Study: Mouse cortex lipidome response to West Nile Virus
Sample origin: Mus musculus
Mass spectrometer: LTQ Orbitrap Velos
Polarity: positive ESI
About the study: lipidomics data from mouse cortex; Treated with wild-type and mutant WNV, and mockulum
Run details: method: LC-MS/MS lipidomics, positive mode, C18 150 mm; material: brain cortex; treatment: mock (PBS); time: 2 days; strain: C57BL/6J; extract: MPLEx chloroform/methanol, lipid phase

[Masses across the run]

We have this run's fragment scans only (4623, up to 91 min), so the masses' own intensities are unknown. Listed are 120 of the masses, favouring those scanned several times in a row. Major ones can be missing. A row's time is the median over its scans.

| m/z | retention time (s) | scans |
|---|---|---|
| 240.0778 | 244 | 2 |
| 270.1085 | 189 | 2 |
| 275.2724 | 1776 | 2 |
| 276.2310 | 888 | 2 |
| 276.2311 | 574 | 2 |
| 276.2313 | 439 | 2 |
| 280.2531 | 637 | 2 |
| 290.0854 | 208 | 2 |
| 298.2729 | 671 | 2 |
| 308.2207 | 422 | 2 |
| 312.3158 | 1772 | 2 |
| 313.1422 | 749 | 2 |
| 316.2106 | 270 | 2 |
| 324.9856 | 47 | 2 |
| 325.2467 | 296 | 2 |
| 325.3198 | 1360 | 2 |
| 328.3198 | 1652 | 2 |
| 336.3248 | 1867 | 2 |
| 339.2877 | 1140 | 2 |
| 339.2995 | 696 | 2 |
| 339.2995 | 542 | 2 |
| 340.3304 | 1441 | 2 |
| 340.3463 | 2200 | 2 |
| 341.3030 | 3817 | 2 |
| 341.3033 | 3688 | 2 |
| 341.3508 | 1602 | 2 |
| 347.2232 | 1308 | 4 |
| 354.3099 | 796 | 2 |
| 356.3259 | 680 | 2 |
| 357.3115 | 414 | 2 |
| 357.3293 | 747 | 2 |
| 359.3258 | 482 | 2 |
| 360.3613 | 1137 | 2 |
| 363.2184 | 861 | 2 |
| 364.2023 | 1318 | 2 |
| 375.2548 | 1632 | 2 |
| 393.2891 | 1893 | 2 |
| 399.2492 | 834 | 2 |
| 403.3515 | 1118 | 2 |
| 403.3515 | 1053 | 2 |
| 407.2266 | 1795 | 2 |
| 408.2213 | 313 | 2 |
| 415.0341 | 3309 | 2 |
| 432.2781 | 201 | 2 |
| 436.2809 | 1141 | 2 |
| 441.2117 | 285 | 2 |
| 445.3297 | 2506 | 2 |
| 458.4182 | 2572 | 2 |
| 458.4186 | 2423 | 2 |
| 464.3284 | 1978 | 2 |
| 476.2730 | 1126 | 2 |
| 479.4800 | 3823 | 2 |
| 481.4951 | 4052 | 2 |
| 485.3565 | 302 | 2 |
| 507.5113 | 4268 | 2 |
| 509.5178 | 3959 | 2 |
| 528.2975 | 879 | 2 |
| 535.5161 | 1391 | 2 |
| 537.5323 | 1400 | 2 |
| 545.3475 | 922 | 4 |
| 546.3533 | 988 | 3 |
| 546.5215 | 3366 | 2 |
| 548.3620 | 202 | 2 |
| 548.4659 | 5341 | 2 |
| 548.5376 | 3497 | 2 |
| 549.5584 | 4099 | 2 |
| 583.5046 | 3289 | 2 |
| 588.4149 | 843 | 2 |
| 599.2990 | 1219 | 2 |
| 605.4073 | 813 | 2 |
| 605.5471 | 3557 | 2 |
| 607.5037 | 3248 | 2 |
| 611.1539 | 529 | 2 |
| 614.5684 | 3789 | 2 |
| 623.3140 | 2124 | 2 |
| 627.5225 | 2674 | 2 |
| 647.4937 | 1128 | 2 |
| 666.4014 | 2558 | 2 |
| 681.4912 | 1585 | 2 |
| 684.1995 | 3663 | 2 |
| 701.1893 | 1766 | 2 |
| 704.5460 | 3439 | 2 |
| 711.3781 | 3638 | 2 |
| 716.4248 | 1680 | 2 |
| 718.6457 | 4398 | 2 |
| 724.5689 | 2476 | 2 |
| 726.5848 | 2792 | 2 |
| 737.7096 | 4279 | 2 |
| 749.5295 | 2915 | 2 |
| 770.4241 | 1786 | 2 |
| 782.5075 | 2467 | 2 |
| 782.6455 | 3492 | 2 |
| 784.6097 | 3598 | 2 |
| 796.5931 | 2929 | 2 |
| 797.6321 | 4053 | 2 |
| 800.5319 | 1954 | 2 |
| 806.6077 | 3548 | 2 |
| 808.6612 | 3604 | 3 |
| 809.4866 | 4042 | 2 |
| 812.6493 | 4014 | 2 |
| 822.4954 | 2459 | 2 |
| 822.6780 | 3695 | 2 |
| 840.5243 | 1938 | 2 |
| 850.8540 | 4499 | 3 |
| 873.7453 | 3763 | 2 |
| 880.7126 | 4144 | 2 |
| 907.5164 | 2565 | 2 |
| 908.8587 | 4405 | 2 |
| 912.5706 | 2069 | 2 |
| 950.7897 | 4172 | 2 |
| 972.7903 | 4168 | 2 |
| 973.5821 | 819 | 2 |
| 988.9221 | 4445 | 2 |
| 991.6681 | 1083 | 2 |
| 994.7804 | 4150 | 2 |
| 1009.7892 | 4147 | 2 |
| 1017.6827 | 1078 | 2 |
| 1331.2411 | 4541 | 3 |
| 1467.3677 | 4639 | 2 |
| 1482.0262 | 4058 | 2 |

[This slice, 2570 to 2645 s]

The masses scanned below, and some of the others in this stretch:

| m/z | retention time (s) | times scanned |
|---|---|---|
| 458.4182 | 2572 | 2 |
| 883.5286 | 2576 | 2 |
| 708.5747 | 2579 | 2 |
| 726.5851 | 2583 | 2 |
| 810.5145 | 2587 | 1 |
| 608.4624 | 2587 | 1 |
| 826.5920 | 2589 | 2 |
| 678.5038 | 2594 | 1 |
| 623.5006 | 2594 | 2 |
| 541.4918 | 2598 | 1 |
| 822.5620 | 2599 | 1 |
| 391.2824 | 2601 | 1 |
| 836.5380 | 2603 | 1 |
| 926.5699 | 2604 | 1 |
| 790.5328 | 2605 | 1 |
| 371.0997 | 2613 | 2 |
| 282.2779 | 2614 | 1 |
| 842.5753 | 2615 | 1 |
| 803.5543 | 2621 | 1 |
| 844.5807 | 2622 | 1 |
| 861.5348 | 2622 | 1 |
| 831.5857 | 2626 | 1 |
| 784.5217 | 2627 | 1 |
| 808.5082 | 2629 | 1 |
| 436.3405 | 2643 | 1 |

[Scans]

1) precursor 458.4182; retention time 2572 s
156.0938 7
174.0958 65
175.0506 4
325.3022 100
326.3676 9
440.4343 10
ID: Ion formula C27H56NO4+; adduct and structure open. A better scan would help confirm this. Much of the strong signal is not assigned to this ion.

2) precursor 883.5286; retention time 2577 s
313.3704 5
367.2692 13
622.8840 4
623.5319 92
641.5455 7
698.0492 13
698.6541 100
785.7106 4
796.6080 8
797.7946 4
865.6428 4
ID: Ion formula C47H80O13P+; adduct and structure open. A better scan would help confirm this. Much of the strong signal is not assigned to this ion.

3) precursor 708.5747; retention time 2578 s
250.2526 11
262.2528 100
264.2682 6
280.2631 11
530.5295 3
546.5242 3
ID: Likely the lipid HexCer 36:2;O2 (C42H79NO8, [M+H-H2O]+). (p = 0.76).
Assigned peaks:
  m/z 250.2526 C17H32N+
  m/z 262.2528 C18H32N+
  m/z 264.2682 C18H34N+
  m/z 280.2631 C18H34NO+

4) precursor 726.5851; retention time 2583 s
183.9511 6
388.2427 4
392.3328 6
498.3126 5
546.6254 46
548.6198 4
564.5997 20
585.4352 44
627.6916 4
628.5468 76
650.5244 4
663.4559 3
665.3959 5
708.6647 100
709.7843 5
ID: Ion formula C42H80NO8+; adduct and structure open. A better scan would help confirm this.

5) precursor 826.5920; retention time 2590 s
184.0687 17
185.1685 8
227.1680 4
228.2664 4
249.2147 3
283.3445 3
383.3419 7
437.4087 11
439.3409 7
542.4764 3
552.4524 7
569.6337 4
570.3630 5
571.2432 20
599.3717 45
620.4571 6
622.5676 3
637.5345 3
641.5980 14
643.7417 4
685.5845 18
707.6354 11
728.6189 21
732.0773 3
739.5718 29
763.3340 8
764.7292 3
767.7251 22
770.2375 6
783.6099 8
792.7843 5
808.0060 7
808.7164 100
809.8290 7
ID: Ion formula probably C46H85NO9P+. A better scan would help confirm this.

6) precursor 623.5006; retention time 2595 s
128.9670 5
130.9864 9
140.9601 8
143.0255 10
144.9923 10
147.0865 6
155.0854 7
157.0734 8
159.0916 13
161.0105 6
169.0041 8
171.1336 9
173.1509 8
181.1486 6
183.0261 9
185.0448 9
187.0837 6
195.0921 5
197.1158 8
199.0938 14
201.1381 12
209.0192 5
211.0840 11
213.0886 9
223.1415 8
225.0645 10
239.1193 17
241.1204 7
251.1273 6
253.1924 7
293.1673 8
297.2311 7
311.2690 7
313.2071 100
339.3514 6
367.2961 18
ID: Ion formula C41H67O4+; adduct and structure open. A better scan would help confirm this. Much of the strong signal is not assigned to this ion.

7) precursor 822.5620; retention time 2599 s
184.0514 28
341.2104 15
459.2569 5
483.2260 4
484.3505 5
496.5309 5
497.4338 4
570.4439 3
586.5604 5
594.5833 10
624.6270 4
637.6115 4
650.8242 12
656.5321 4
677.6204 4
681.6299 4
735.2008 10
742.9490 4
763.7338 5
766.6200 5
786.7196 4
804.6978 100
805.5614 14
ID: Ion formula probably C46H81NO9P+. A better scan would help confirm this.

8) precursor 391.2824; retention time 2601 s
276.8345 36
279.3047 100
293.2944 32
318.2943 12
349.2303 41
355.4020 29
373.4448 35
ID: Ion C24H39O4+, likely [M+H]+ of C24H38O4; structure open.

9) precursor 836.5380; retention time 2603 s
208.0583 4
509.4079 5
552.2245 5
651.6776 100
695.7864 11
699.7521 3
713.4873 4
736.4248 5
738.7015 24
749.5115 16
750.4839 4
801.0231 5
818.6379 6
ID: Ion formula probably C46H79NO10P+. A better scan would help confirm this. Much of the strong signal is not assigned to this ion.

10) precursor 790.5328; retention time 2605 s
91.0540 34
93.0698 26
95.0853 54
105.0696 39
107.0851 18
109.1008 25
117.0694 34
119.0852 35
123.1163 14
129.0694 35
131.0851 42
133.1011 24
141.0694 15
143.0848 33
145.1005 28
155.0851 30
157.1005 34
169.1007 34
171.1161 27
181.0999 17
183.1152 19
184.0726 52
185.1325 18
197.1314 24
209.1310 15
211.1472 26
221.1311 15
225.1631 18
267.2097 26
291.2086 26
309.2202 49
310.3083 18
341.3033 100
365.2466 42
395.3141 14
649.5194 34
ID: Ion formula probably C45H77NO8P+. (p = 0.86).
Assigned peaks:
  m/z 91.0540 C7H7+
  m/z 93.0698 C7H9+
  m/z 95.0853 C7H11+
  m/z 105.0696 C8H9+
  m/z 107.0851 C8H11+
  m/z 109.1008 C8H13+
  m/z 117.0694 C9H9+
  m/z 119.0852 C9H11+
  m/z 123.1163 C9H15+
  m/z 129.0694 C10H9+
  m/z 131.0851 C10H11+
  m/z 133.1011 C10H13+
  m/z 141.0694 C11H9+
  m/z 143.0848 C11H11+
  m/z 145.1005 C11H13+
  m/z 155.0851 C12H11+
  m/z 157.1005 C12H13+
  m/z 169.1007 C13H13+
  m/z 171.1161 C13H15+
  m/z 181.0999 C14H13+
  m/z 184.0726 C5H15NO4P+
  m/z 185.1325 C14H17+
  m/z 197.1314 C15H17+
  m/z 211.1472 C16H19+
  m/z 221.1311 C17H17+
  m/z 225.1631 C17H21+
  m/z 267.2097 C20H27+
  m/z 291.2086 C15H32O3P+
  m/z 309.2202 C22H29O+
  m/z 310.3083 C20H40NO+
  m/z 341.3033 C21H41O3+
  m/z 365.2466 C25H33O2+
  m/z 395.3141 C24H43O4+
  m/z 649.5194 C43H69O4+

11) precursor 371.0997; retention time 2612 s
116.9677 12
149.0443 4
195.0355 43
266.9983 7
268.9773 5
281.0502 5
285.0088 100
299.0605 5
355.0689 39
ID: Likely siloxane background ion. (p = 0.95)

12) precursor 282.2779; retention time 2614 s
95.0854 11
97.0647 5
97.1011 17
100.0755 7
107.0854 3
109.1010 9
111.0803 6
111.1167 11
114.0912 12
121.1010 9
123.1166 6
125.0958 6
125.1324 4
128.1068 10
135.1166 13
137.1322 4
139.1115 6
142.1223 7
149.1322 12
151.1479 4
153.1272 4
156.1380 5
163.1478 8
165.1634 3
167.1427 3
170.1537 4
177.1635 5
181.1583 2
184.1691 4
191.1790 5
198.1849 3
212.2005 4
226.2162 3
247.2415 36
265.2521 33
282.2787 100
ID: Tentatively the lipid FA 18:1 amide (C18H35NO, [M+H]+). (p = 0.50).
Assigned peaks:
  m/z 95.0854 C7H11+
  m/z 97.0647 C6H9O+
  m/z 97.1011 C7H13+
  m/z 100.0755 C5H10NO+
  m/z 107.0854 C8H11+
  m/z 109.1010 C8H13+
  m/z 111.0803 C7H11O+
  m/z 111.1167 C8H15+
  m/z 114.0912 C6H12NO+
  m/z 121.1010 C9H13+
  m/z 123.1166 C9H15+
  m/z 125.0958 C8H13O+
  m/z 125.1324 C9H17+
  m/z 128.1068 C7H14NO+
  m/z 135.1166 C10H15+
  m/z 137.1322 C10H17+
  m/z 139.1115 C9H15O+
  m/z 142.1223 C8H16NO+
  m/z 149.1322 C11H17+
  m/z 151.1479 C11H19+
  m/z 153.1272 C10H17O+
  m/z 156.1380 C9H18NO+
  m/z 165.1634 C12H21+
  m/z 167.1427 C11H19O+
  m/z 170.1537 C10H20NO+
  m/z 181.1583 C12H21O+
  m/z 184.1691 C11H22NO+ (C7H14 lost)
  m/z 198.1849 C12H24NO+ (C6H12 lost)
  m/z 212.2005 C13H26NO+ (C5H10 lost)
  m/z 226.2162 C14H28NO+ (C4H8 lost)
  m/z 247.2415 C18H31+ (H2O + NH3 lost)
  m/z 265.2521 C18H33O+ (NH3 lost)
  m/z 282.2787 C18H36NO+ (precursor)

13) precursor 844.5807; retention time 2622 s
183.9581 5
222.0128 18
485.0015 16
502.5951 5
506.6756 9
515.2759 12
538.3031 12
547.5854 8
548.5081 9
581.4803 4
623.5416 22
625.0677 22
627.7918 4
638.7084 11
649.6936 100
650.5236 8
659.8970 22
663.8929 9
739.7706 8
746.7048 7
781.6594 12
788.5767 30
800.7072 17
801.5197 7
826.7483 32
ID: Ion formula probably C49H83NO8P+. Much of the strong signal is not assigned to this ion.

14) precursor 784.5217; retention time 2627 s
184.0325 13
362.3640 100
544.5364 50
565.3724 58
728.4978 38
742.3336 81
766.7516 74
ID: Ion formula probably C48H70N3O6+. This ion alone may not settle the call.

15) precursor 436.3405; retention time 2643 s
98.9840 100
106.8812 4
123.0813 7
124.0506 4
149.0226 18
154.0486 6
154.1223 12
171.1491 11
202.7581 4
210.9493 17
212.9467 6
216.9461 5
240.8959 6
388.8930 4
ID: Ion formula probably C26H46NO4+. A better scan would help confirm this. Much of the strong signal is not assigned to this ion.

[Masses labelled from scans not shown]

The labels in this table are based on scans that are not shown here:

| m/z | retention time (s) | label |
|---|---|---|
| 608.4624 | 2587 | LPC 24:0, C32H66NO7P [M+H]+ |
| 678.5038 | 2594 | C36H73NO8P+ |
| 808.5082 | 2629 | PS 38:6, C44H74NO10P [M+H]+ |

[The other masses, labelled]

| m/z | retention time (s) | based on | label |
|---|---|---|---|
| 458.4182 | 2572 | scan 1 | probably C27H56NO4+ (the spectrum may be mixed) |
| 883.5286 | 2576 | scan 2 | probably C47H80O13P+ (the spectrum may be mixed) |
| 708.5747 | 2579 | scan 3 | likely HexCer 36:2;O2, C42H79NO8 [M+H-H2O]+ |
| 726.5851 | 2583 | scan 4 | probably C42H80NO8+ |
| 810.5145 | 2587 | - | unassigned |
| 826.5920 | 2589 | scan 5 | tentatively C46H85NO9P+ |
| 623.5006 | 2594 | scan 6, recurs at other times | probably C41H67O4+ (the spectrum may be mixed) (perhaps background, or a peak's tail) |
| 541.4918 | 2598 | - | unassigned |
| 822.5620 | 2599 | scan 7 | tentatively C46H81NO9P+ |
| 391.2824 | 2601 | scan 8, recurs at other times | probably C24H38O4 [M+H]+ (perhaps background, or a peak's tail) |
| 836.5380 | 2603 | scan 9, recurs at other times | tentatively C46H79NO10P+ (the spectrum may be mixed) (perhaps background, or a peak's tail) |
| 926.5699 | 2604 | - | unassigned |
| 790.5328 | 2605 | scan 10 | tentatively C45H77NO8P+ |
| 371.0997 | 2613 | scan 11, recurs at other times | probably a siloxane background ion (perhaps background, or a peak's tail) |
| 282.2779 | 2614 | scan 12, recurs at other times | tentatively FA 18:1 amide, C18H35NO [M+H]+, usually a lab contaminant (perhaps background, or a peak's tail) |
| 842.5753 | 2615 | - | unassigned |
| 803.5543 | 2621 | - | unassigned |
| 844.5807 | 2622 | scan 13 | tentatively C49H83NO8P+ (the spectrum may be mixed) |
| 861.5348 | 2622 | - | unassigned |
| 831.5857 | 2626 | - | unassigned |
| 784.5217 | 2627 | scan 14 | tentatively C48H70N3O6+ |
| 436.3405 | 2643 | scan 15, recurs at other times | tentatively C26H46NO4+ (the spectrum may be mixed) (perhaps background, or a peak's tail) |